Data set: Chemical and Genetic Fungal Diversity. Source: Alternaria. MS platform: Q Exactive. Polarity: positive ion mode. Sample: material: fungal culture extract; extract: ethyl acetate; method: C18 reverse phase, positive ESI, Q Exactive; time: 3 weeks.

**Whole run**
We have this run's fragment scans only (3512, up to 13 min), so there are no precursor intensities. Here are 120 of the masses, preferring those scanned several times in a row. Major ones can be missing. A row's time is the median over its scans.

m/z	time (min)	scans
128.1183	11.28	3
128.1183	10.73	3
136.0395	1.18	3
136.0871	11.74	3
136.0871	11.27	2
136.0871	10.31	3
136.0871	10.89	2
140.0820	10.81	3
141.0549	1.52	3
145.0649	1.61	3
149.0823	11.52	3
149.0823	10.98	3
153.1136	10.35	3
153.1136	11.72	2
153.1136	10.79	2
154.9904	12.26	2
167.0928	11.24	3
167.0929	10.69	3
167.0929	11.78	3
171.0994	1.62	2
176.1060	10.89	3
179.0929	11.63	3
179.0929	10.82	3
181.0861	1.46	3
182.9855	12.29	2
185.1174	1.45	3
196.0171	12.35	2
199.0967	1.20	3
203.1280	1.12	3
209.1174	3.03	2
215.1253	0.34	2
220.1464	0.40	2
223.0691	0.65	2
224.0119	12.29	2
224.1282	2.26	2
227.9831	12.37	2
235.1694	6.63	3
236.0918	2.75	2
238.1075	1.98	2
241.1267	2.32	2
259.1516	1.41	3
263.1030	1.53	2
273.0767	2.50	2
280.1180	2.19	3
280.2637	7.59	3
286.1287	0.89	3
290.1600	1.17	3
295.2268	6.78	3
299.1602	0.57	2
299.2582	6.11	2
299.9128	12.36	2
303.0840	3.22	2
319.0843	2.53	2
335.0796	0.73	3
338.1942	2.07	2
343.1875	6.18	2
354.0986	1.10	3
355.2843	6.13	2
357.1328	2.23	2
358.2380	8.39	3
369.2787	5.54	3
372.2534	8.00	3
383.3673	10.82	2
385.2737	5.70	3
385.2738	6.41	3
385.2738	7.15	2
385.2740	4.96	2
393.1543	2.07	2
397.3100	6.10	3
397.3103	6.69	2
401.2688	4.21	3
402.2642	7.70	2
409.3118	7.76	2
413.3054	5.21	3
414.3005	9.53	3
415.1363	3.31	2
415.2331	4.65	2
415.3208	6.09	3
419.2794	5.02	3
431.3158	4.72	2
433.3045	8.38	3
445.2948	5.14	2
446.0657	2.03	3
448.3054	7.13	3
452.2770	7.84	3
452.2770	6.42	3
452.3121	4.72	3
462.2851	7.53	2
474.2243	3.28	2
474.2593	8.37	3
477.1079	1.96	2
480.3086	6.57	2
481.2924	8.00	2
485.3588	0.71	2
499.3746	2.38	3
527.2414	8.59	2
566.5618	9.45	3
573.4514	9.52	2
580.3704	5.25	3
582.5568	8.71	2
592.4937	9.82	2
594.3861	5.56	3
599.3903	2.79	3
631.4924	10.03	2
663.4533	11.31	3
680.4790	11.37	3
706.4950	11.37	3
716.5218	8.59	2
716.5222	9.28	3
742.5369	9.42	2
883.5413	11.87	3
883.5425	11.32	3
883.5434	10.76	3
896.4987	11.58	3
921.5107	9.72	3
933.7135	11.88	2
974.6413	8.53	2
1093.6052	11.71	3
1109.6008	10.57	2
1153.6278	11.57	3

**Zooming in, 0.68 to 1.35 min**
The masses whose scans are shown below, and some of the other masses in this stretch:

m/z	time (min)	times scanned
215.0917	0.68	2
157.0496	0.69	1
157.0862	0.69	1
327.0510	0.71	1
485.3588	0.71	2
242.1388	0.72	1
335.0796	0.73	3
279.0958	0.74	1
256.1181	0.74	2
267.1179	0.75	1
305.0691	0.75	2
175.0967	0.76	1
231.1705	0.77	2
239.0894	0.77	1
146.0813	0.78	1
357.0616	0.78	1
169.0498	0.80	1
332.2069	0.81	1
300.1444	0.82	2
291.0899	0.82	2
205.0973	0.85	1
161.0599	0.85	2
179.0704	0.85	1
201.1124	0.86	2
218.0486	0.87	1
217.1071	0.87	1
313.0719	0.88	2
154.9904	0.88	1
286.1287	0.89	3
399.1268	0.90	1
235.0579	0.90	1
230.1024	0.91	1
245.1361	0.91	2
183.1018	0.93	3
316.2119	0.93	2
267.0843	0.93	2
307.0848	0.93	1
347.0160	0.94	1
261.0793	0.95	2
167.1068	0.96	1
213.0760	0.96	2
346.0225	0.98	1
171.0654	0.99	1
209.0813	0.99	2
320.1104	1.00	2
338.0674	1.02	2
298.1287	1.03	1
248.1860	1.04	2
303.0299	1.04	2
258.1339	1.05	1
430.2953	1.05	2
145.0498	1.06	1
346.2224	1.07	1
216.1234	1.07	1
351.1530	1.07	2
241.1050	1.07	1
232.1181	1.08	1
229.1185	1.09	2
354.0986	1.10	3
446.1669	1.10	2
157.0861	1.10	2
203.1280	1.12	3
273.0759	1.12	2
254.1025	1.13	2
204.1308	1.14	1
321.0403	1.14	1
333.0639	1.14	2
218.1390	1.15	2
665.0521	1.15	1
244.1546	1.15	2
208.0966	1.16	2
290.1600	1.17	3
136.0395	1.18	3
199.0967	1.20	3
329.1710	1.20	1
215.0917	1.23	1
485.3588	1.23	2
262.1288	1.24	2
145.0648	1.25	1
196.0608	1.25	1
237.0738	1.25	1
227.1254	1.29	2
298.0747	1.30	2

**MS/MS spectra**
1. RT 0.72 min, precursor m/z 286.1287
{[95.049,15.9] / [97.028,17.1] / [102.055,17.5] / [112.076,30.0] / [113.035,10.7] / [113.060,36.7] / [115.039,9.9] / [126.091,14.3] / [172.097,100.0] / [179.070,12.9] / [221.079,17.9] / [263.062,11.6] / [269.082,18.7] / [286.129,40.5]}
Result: Ion C13H20NO6+, likely [M+H]+ of C13H19NO6; structure open. Likely class: Carboxylic acids and derivatives. A better scan would help confirm this.
Annotated peaks:
95.049: C6H7O+
97.028: C5H5O2+
102.055: C4H8NO2+
112.076: C6H10NO+
113.060: C6H9O2+
115.039: C5H7O3+
126.091: C7H12NO+
172.097: C8H14NO3+
179.070: C10H11O3+
286.129: C13H20NO6+ precursor

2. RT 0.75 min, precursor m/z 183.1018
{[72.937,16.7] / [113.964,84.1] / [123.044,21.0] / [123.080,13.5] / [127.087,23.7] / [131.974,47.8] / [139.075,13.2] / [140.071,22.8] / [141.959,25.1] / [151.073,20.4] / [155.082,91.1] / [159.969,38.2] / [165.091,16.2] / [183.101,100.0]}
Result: Ion C10H15O3+, likely [M+H]+ of C10H14O3; structure open. Much of the strong signal is not assigned to this ion.

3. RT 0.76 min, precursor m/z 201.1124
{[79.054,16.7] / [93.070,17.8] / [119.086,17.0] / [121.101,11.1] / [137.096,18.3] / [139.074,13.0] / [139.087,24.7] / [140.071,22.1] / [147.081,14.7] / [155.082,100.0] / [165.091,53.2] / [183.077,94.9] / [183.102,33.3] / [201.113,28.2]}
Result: Ion C10H17O4+, likely [M+H]+ of C10H16O4; structure open. Much of the strong signal is not assigned to this ion.

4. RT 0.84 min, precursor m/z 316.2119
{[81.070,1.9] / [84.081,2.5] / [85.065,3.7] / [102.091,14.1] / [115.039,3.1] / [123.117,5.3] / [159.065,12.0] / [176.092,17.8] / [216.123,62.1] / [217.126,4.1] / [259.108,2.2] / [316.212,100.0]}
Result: Tentatively COC(=O)CCC(=O)OCCN1C(C)(C)CC(O)CC1(C)C (C16H29NO5, [M+H]+).
Annotated peaks:
85.065: C5H9O+
102.091: C5H12NO+
115.039: C5H7O3+
123.117: C9H15+
159.065: C7H11O4+
176.092: C7H14NO4+
216.123: C10H18NO4+
316.212: C16H30NO5+ precursor
Possible structures for C16H29NO5 [M+H]+ (probability):
64% COC(=O)CCC(=O)OCCN1C(C)(C)CC(O)CC1(C)C
6% C=C(CC(=O)OC)OOCCN1C(C)(C)CC(O)CC1(C)C
3% COC(=O)CCC(=O)OCCN1C(C)(C)CCC(O)C1(C)C
27% other

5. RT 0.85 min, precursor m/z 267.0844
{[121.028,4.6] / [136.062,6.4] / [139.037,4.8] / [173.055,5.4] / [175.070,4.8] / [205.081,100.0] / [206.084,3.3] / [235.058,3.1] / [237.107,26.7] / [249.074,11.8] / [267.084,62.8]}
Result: Ion C11H16NaO6+, likely [M+Na]+ of C11H16O6; structure open. Much of the strong signal is not assigned to this ion.

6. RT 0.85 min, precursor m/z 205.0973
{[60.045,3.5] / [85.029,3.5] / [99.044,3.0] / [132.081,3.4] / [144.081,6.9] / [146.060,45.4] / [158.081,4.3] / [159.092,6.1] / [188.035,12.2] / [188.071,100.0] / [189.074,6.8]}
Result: Tentative: Tryptophan (C11H12N2O2, [M+H]+), NC(Cc1c[nH]c2ccccc12)C(=O)O, or a close isomer. Alternative with the same formula: O=C(O)CNCc1c[nH]c2ccccc12. (Organoheterocyclic compounds > Indoles and derivatives).
Annotated peaks:
132.081: C9H10N+
144.081: C10H10N+
146.060: C9H8NO+
159.092: C10H11N2+
188.071: C11H10NO2+

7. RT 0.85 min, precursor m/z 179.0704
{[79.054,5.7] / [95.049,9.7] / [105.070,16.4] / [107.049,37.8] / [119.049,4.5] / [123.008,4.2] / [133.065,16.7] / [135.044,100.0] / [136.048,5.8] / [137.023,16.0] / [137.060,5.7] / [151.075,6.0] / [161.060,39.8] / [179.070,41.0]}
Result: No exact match. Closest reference: Caffeic acid, O=C(O)C=Cc1ccc(O)c(O)c1 ([M+H-H2O]+ 163.0390), shifted by +16.0313 (+CH4). (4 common, 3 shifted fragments) That gives C10H11O3+. The scaffold is a hypothesis.
Annotated peaks:
79.054: C6H7+
95.049: C6H7O+
105.070: C8H9+
107.049: C7H7O+
133.065: C9H9O+
135.044: C8H7O2+
151.075: C9H11O2+
161.060: C10H9O2+
179.070: C10H11O3+ precursor

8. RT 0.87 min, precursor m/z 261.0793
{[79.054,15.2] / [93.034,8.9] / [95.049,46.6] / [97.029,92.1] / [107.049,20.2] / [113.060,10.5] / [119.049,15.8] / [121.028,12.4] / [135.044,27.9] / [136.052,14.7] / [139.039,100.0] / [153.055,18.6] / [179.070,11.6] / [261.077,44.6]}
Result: Formula only (level 4): C11H16O5S, [M+H]+.
Annotated peaks:
79.054: C6H7+
93.034: C6H5O+
95.049: C6H7O+
97.029: C5H5O2+
107.049: C7H7O+
113.060: C6H9O2+
119.049: C8H7O+
121.028: C7H5O2+
135.044: C8H7O2+
136.052: C8H8O2+•
139.039: C7H7O3+
153.055: C8H9O3+
179.070: C10H11O3+
261.077: C11H17O5S+ precursor

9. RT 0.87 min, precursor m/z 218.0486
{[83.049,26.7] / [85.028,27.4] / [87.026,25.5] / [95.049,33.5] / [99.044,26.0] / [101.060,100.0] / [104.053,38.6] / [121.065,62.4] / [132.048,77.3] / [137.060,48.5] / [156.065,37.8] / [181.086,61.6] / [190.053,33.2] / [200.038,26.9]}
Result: Ion C8H12NO4S+, likely [M+H]+ of C8H11NO4S; structure open.
Annotated peaks:
83.049: C5H7O+
85.028: C4H5O2+
87.026: C4H7S+
95.049: C6H7O+
99.044: C5H7O2+
101.060: C5H9O2+
104.053: C4H10NS+
121.065: C8H9O+
132.048: C5H10NOS+
137.060: C8H9O2+
156.065: C7H10NO3+
190.053: C7H12NO3S+
200.038: C8H10NO3S+

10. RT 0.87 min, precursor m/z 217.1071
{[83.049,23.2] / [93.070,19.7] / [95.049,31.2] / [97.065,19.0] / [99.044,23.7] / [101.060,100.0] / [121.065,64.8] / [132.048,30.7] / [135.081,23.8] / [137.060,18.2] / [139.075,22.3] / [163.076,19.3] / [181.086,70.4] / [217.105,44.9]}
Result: Composition C10H17O5+; not identified further.
Annotated peaks:
83.049: C5H7O+
93.070: C7H9+
95.049: C6H7O+
97.065: C6H9O+
99.044: C5H7O2+
101.060: C5H9O2+
121.065: C8H9O+
135.081: C9H11O+
137.060: C8H9O2+
139.075: C8H11O2+
163.076: C10H11O2+
181.086: C10H13O3+
217.105: C10H17O5+ precursor

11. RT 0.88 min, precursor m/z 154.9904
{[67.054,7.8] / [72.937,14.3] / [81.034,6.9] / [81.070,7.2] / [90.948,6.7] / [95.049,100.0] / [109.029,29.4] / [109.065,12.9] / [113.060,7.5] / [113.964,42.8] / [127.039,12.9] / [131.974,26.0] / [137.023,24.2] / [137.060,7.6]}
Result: Probably not a sample metabolite as such: iron adduct ion, FeC4H7N2O+. A better scan would help confirm this.

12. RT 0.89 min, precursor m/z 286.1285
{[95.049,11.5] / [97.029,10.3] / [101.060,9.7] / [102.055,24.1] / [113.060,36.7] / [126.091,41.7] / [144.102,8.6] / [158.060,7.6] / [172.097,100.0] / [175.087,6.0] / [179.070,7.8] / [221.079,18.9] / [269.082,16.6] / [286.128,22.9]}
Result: Ion C13H20NO6+, likely [M+H]+ of C13H19NO6; structure open.
Annotated peaks:
95.049: C6H7O+
97.029: C5H5O2+
101.060: C5H9O2+
102.055: C4H8NO2+
113.060: C6H9O2+
126.091: C7H12NO+
144.102: C7H14NO2+
158.060: C10H8NO+
172.097: C8H14NO3+
179.070: C10H11O3+
286.128: C13H20NO6+ precursor

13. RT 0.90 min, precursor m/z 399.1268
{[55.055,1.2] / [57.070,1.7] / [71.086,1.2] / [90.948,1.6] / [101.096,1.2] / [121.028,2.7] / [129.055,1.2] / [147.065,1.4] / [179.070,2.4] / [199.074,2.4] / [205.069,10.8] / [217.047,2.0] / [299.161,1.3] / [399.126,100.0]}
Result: Ion C16H24NaO10+, likely [M+Na]+ of C16H24O10; structure open.
Annotated peaks:
55.055: C4H7+
57.070: C4H9+
71.086: C5H11+
101.096: C6H13O+
121.028: C7H5O2+
129.055: C6H9O3+
147.065: C6H11O4+
179.070: C10H11O3+
199.074: C11H12NaO2+
205.069: C6H14NaO6+
217.047: C10H10NaO4+
399.126: C16H24NaO10+ precursor

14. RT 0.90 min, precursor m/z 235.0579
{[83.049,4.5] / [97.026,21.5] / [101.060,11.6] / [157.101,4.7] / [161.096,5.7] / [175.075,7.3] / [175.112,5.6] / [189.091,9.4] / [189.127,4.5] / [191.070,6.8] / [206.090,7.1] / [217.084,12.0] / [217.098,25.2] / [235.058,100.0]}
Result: Fragments with one fitting formula: 101.060 C5H9O2+, 83.049 C5H7O+.

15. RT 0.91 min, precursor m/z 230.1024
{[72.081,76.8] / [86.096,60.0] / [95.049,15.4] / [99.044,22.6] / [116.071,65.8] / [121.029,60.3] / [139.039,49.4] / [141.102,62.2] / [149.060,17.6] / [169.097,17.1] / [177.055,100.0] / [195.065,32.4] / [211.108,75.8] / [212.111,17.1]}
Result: Composition C10H16NO5+; not identified further.
Annotated peaks:
95.049: C6H7O+
99.044: C5H7O2+
121.029: C7H5O2+
139.039: C7H7O3+
149.060: C9H9O2+
177.055: C10H9O3+
195.065: C10H11O4+

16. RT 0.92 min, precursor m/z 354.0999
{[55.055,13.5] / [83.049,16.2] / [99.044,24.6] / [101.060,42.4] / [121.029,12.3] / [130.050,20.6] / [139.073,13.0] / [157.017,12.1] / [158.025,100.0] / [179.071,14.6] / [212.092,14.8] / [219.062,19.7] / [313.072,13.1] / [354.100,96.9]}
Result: Fragments with one fitting formula: 130.050 C5H8NO3+, 101.060 C5H9O2+, 99.044 C5H7O2+, 83.049 C5H7O+, 55.055 C4H7+.

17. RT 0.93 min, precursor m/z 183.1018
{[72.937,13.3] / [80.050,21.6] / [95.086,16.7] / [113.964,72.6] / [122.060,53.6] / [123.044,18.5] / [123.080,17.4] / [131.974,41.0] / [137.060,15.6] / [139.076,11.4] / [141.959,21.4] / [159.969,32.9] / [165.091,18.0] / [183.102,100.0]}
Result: Ion C10H15O3+, likely [M+H]+ of C10H14O3; structure open. Much of the strong signal is not assigned to this ion.

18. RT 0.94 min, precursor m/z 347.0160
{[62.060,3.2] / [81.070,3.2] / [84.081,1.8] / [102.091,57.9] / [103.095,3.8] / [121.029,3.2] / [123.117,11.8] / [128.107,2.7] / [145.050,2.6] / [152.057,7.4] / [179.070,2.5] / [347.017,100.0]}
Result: Fragments with one fitting formula: 123.117 C9H15+, 102.091 C5H12NO+, 81.070 C6H9+, 62.060 C2H8NO+.

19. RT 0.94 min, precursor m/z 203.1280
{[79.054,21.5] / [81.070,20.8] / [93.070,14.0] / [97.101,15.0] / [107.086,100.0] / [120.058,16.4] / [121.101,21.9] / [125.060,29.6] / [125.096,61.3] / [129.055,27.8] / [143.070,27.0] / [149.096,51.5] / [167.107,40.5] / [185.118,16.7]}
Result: Ion C10H19O4+, likely [M+H]+ of C10H18O4; structure open.
Annotated peaks:
79.054: C6H7+
81.070: C6H9+
93.070: C7H9+
97.101: C7H13+
107.086: C8H11+
120.058: C8H8O+•
121.101: C9H13+
125.060: C7H9O2+
125.096: C8H13O+
129.055: C6H9O3+
143.070: C7H11O3+
149.096: C10H13O+
167.107: C10H15O2+
185.118: C10H17O3+

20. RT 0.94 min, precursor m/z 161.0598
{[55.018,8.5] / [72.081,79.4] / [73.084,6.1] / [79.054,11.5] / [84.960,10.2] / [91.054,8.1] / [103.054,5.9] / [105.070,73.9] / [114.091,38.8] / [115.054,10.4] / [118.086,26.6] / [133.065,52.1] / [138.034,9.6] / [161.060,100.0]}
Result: Composition C10H9O2+; not identified further. Possibly formed in the source.

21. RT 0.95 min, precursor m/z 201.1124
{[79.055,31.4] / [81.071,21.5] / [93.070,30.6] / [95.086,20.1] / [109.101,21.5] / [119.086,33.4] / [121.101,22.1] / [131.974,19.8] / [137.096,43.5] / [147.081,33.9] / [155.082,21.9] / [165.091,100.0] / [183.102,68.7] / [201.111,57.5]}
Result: Composition C10H17O4+; not identified further.
Annotated peaks:
93.070: C7H9+
95.086: C7H11+
109.101: C8H13+
119.086: C9H11+
121.101: C9H13+
137.096: C9H13O+
147.081: C10H11O+
165.091: C10H13O2+
183.102: C10H15O3+
201.111: C10H17O4+ precursor

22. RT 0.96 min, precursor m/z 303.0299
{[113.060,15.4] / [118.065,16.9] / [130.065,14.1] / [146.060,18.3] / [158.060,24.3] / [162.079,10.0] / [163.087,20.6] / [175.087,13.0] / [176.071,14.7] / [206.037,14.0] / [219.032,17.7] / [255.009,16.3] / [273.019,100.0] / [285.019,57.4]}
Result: Ion C12H13Cl2N2O3+, likely [M+H]+ of C12H12Cl2N2O3; structure open.
Annotated peaks:
113.060: C6H9O2+
118.065: C8H8N+
130.065: C9H8N+
146.060: C9H8NO+
158.060: C10H8NO+
162.079: C9H10N2O+•
163.087: C9H11N2O+
175.087: C10H11N2O+
176.071: C10H10NO2+
206.037: C11H9ClNO+
219.032: C11H8ClN2O+
255.009: C11H9Cl2N2O+
273.019: C11H11Cl2N2O2+
285.019: C12H11Cl2N2O2+

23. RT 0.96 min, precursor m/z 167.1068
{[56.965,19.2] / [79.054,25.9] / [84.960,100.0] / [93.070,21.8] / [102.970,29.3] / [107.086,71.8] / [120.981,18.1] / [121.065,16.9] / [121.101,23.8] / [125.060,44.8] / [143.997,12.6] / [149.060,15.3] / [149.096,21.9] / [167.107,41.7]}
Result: Composition C10H15O2+; not identified further.
Annotated peaks:
79.054: C6H7+
93.070: C7H9+
107.086: C8H11+
121.065: C8H9O+
121.101: C9H13+
125.060: C7H9O2+
149.096: C10H13O+
167.107: C10H15O2+ precursor

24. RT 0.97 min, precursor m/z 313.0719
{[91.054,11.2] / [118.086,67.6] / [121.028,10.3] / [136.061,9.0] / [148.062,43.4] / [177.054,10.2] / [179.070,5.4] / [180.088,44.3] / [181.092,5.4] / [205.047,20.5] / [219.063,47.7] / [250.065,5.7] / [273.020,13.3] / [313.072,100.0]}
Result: Ion formula probably C12H18NaO6S+.

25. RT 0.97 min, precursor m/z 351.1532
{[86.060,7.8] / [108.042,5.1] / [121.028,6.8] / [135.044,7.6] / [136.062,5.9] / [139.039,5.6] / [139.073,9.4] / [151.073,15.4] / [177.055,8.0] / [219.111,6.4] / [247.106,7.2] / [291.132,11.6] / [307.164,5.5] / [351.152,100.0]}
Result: Losses from the precursor: CO2 to 307.164, C2H4O2 to 291.132, C5H8O4 to 219.111. Fragments with one fitting formula: 139.039 C7H7O3+, 136.062 C5H6N5+, 86.060 C4H8NO+.

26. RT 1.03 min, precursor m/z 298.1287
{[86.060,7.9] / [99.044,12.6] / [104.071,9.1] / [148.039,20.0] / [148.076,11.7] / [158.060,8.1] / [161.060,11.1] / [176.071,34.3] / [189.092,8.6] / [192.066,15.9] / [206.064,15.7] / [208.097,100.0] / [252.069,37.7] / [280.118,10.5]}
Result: Ion C14H20NO6+, likely [M+H]+ of C14H19NO6; structure open.
Annotated peaks:
86.060: C4H8NO+
99.044: C5H7O2+
104.071: C4H10NO2+
148.039: C8H6NO2+
148.076: C9H10NO+
158.060: C10H8NO+
161.060: C10H9O2+
176.071: C10H10NO2+
189.092: C12H13O2+
192.066: C10H10NO3+
208.097: C11H14NO3+
280.118: C14H18NO5+
Possible structures for C14H19NO6 [M+H]+ (probability):
52% Triticone E, CCC=C1C=CC(=O)C(O)C12C(=O)N(OC)C(C)(O)C2O
48% other

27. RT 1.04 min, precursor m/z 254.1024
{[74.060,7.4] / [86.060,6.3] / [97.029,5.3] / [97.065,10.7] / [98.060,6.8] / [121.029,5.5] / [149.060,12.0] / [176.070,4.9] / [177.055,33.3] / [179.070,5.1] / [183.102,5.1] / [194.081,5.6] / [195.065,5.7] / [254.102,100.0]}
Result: Composition C12H16NO5+; not identified further.
Annotated peaks:
74.060: C3H8NO+
86.060: C4H8NO+
97.029: C5H5O2+
97.065: C6H9O+
98.060: C5H8NO+
121.029: C7H5O2+
149.060: C9H9O2+
176.070: C10H10NO2+
177.055: C10H9O3+
179.070: C10H11O3+
183.102: C10H15O3+
194.081: C10H12NO3+
195.065: C10H11O4+
254.102: C12H16NO5+ precursor

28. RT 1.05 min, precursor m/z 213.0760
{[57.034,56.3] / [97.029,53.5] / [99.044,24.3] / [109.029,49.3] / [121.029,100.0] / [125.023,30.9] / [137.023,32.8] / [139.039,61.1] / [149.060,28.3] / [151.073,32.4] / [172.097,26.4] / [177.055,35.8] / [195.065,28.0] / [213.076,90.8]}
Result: Composition C10H13O5+; not identified further.
Annotated peaks:
57.034: C3H5O+
97.029: C5H5O2+
99.044: C5H7O2+
109.029: C6H5O2+
121.029: C7H5O2+
125.023: C6H5O3+
137.023: C7H5O3+
139.039: C7H7O3+
149.060: C9H9O2+
177.055: C10H9O3+
195.065: C10H11O4+
213.076: C10H13O5+ precursor

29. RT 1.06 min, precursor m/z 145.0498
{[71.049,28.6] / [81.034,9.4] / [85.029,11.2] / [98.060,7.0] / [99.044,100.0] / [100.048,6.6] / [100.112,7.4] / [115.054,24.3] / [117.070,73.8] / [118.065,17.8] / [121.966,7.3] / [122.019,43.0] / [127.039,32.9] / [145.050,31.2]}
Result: Composition C6H9O4+; not identified further.
Annotated peaks:
71.049: C4H7O+
81.034: C5H5O+
85.029: C4H5O2+
99.044: C5H7O2+
127.039: C6H7O3+
145.050: C6H9O4+ precursor

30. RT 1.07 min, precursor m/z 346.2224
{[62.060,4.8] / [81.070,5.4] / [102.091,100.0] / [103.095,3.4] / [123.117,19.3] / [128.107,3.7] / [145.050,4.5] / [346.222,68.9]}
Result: Ion C17H32NO6+, likely [M+H]+ of C17H31NO6; structure open.
Annotated peaks:
62.060: C2H8NO+
81.070: C6H9+
102.091: C5H12NO+
123.117: C9H15+
145.050: C6H9O4+
346.222: C17H32NO6+ precursor
Possible structures for C17H31NO6 [M+H]+ (probability):
16% CC1(C)CC(OC(=O)CCC(=O)OCCO)CC(C)(C)N1CCO (in silico)
5% CC1(C)CC(OCCOC(=O)CCC(=O)O)CC(C)(C)N1CCO (in silico)
79% other

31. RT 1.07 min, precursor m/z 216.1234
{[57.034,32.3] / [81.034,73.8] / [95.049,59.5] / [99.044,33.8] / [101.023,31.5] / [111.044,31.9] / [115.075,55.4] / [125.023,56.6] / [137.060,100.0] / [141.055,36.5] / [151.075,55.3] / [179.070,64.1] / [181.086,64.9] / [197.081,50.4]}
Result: Ion C10H18NO4+, likely [M+NH4]+ of C10H14O4; structure open.
Annotated peaks:
57.034: C3H5O+
81.034: C5H5O+
95.049: C6H7O+
99.044: C5H7O2+
101.023: C4H5O3+
111.044: C6H7O2+
115.075: C6H11O2+
137.060: C8H9O2+
141.055: C7H9O3+
151.075: C9H11O2+
181.086: C10H13O3+

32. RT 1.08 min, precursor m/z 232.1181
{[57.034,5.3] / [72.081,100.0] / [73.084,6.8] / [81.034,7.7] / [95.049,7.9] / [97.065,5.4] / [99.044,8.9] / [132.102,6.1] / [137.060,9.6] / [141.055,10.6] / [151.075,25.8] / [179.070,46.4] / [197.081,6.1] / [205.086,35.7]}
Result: Composition C10H18NO5+; not identified further.
Annotated peaks:
57.034: C3H5O+
81.034: C5H5O+
95.049: C6H7O+
97.065: C6H9O+
99.044: C5H7O2+
137.060: C8H9O2+
141.055: C7H9O3+
151.075: C9H11O2+
179.070: C10H11O3+
197.081: C10H13O4+

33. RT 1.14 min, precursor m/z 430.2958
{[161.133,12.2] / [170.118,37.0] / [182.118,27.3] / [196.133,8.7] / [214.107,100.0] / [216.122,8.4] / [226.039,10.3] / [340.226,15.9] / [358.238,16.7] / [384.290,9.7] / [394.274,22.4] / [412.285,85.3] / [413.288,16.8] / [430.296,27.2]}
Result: Level 3: C26H39NO4 | [M+H]+ | CCC(C)c1c(O)c(C(=O)C2C3C(C)CC(C)CC3C=CC2C2(C)OC2C)c(O)n1C or isomer.
Annotated peaks:
161.133: C12H17+
170.118: C9H16NO2+
182.118: C10H16NO2+
196.133: C11H18NO2+
214.107: C10H16NO4+
340.226: C22H30NO2+
358.238: C22H32NO3+
384.290: C25H38NO2+
394.274: C26H36NO2+
412.285: C26H38NO3+
430.296: C26H40NO4+ precursor

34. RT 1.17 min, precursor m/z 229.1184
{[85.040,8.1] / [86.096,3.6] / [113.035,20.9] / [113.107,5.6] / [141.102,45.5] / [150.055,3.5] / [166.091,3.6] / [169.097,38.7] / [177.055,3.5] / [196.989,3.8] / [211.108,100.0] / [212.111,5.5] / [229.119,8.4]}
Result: Ion C10H17N2O4+, likely [M+H]+ of C10H16N2O4; structure open.
Annotated peaks:
85.040: C3H5N2O+
113.035: C4H5N2O2+
113.107: C6H13N2+
141.102: C7H13N2O+
169.097: C8H13N2O2+
211.108: C10H15N2O3+
229.119: C10H17N2O4+ precursor
Possible structures for C10H16N2O4 [M+H]+ (probability):
17% CC(C)CC1NC(=O)C(CC(=O)O)NC1=O
4% 2-(5-butan-2-yl-3,6-dioxopiperazin-2-yl)acetic acid, CCC(C)C1NC(=O)C(CC(=O)O)NC1=O (in silico)
79% other

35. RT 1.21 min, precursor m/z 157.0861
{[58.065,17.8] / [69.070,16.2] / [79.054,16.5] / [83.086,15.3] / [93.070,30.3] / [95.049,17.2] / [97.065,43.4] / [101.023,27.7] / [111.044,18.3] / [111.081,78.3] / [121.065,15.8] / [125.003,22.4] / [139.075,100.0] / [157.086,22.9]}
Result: Composition C8H13O3+; not identified further.
Annotated peaks:
69.070: C5H9+
79.054: C6H7+
83.086: C6H11+
93.070: C7H9+
95.049: C6H7O+
97.065: C6H9O+
101.023: C4H5O3+
111.044: C6H7O2+
111.081: C7H11O+
121.065: C8H9O+
139.075: C8H11O2+
157.086: C8H13O3+ precursor

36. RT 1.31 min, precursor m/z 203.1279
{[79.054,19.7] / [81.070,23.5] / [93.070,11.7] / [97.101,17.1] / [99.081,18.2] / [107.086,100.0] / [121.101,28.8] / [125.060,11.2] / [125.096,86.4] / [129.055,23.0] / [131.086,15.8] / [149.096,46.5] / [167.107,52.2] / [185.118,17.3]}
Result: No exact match. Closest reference: 2-[(2R,5S)-5-[(2S)-2-hydroxybutyl]oxolan-2-yl]propanoic acid, CCC(O)CC1CCC(C(C)C(=O)O)O1 ([M+H]+ 217.1434), shifted by -14.0157 (-CH2). 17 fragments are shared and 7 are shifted. So [M+H]+ of C10H18O4. The link is tentative.
Annotated peaks:
79.054: C6H7+
81.070: C6H9+
93.070: C7H9+
97.101: C7H13+
107.086: C8H11+
121.101: C9H13+
125.060: C7H9O2+
125.096: C8H13O+
129.055: C6H9O3+
131.086: C10H11+
149.096: C10H13O+
167.107: C10H15O2+
185.118: C10H17O3+

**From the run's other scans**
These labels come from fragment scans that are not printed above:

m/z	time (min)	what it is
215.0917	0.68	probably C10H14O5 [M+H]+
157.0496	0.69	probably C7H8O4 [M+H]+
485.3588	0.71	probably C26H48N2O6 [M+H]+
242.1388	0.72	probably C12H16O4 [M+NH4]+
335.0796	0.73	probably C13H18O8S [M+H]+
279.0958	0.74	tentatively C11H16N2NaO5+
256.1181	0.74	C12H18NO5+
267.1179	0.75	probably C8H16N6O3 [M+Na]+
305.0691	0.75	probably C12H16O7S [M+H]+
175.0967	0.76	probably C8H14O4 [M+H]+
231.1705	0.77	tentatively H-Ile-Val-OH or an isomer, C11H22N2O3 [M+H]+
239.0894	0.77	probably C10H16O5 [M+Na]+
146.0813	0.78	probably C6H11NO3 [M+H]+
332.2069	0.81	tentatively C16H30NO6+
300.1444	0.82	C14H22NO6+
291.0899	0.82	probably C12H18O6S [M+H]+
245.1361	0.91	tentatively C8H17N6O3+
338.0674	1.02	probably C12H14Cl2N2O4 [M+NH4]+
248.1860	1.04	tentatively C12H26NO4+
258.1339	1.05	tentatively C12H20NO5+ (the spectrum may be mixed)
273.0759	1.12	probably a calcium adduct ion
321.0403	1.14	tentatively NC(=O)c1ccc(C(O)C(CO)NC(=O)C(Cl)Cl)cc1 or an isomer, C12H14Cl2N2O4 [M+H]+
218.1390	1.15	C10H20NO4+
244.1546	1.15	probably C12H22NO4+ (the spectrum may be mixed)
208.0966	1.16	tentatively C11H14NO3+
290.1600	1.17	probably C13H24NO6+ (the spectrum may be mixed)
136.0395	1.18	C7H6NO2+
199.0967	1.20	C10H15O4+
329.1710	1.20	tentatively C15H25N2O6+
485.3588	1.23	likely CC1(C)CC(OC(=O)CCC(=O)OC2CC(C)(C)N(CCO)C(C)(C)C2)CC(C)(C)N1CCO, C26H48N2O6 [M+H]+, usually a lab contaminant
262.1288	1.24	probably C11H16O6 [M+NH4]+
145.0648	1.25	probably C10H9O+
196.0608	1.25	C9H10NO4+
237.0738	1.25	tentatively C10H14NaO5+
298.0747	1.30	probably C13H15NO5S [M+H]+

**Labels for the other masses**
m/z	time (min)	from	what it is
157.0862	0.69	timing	probably [M+H-H2O]+ of the molecule that gives 175.0967 (C8H14O4)
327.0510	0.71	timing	probably [M+Na]+ of the molecule that gives 305.0691 (C12H16O7S)
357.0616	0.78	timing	probably [M+Na]+ of the molecule that gives 335.0796 (C13H18O8S)
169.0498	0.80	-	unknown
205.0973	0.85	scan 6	tentatively Tryptophan or an isomer, C11H12N2O2 [M+H]+
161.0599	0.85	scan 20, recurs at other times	probably C10H9O2+ (perhaps background, or a peak's tail)
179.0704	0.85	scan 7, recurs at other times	C10H11O3+ (perhaps background, or a peak's tail)
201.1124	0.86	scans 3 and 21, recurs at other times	probably C10H16O4 [M+H]+ (the spectrum may be mixed) (perhaps background, or a peak's tail)
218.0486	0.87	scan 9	probably C8H11NO4S [M+H]+
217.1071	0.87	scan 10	C10H17O5+
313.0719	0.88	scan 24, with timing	probably [M+Na]+ of the molecule that gives 291.0899 (C12H18O6S)
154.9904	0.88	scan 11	probably an iron adduct ion
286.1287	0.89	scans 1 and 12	probably C13H19NO6 [M+H]+
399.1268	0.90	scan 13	probably C16H24O10 [M+Na]+
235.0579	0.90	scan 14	unknown
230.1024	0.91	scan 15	C10H16NO5+
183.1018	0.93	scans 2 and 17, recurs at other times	probably C10H14O3 [M+H]+ (the spectrum may be mixed) (perhaps background, or a peak's tail)
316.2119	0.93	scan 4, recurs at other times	tentatively COC(=O)CCC(=O)OCCN1C(C)(C)CC(O)CC1(C)C, C16H29NO5 [M+H]+, usually a lab contaminant (perhaps background, or a peak's tail)
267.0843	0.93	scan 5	probably C11H16O6 [M+Na]+ (the spectrum may be mixed)
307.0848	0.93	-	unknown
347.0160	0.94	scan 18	unknown
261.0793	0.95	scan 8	probably C11H16O5S [M+H]+
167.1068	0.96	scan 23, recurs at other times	C10H15O2+ (perhaps background, or a peak's tail)
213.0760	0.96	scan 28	C10H13O5+
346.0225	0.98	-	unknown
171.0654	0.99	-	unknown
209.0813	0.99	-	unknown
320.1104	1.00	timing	probably [M+Na]+ of the molecule that gives 298.1287 (C14H19NO6)
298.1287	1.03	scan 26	probably C14H19NO6 [M+H]+
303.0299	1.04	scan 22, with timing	probably [M+H-H2O]+ of the molecule that gives 338.0674 (C12H14Cl2N2O4)
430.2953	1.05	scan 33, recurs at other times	tentatively CCC(C)c1c(O)c(C(=O)C2C3C(C)CC(C)CC3C=CC2C2(C)OC2C)c(O)n1C or an isomer, C26H39NO4 [M+H]+ (perhaps background, or a peak's tail)
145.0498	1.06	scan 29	C6H9O4+
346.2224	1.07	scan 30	probably C17H31NO6 [M+H]+
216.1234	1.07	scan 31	probably C10H14O4 [M+NH4]+
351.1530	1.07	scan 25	unknown
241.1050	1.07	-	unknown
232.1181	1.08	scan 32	C10H18NO5+
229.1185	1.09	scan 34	probably C10H16N2O4 [M+H]+
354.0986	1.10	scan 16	unknown
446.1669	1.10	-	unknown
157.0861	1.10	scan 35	C8H13O3+
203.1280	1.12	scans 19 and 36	probably C10H18O4 [M+H]+
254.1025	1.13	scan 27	C12H16NO5+
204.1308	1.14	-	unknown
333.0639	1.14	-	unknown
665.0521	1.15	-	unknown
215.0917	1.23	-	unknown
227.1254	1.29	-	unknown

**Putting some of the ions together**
- At 0.73 min, 2 masses probably come from one molecule, C13H18O8S: 335.0796 [M+H]+ and 357.0616 [M+Na]+.
- At 0.75 min, 2 masses probably come from one molecule, C12H16O7S: 305.0691 [M+H]+ and 327.0510 [M+Na]+.
- At 0.76 min, 2 masses probably come from one molecule, C8H14O4: 175.0967 [M+H]+ and 157.0862 [M+H-H2O]+.
- At 0.82 min, 2 masses probably come from one molecule, C12H18O6S: 291.0899 [M+H]+ and 313.0719 [M+Na]+.
- At 1.02 min, 2 masses probably come from one molecule, C12H14Cl2N2O4: 338.0674 [M+NH4]+ and 303.0299 [M+H-H2O]+.
- At 1.03 min, 2 masses probably come from one molecule, C14H19NO6: 298.1287 [M+H]+ and 320.1104 [M+Na]+.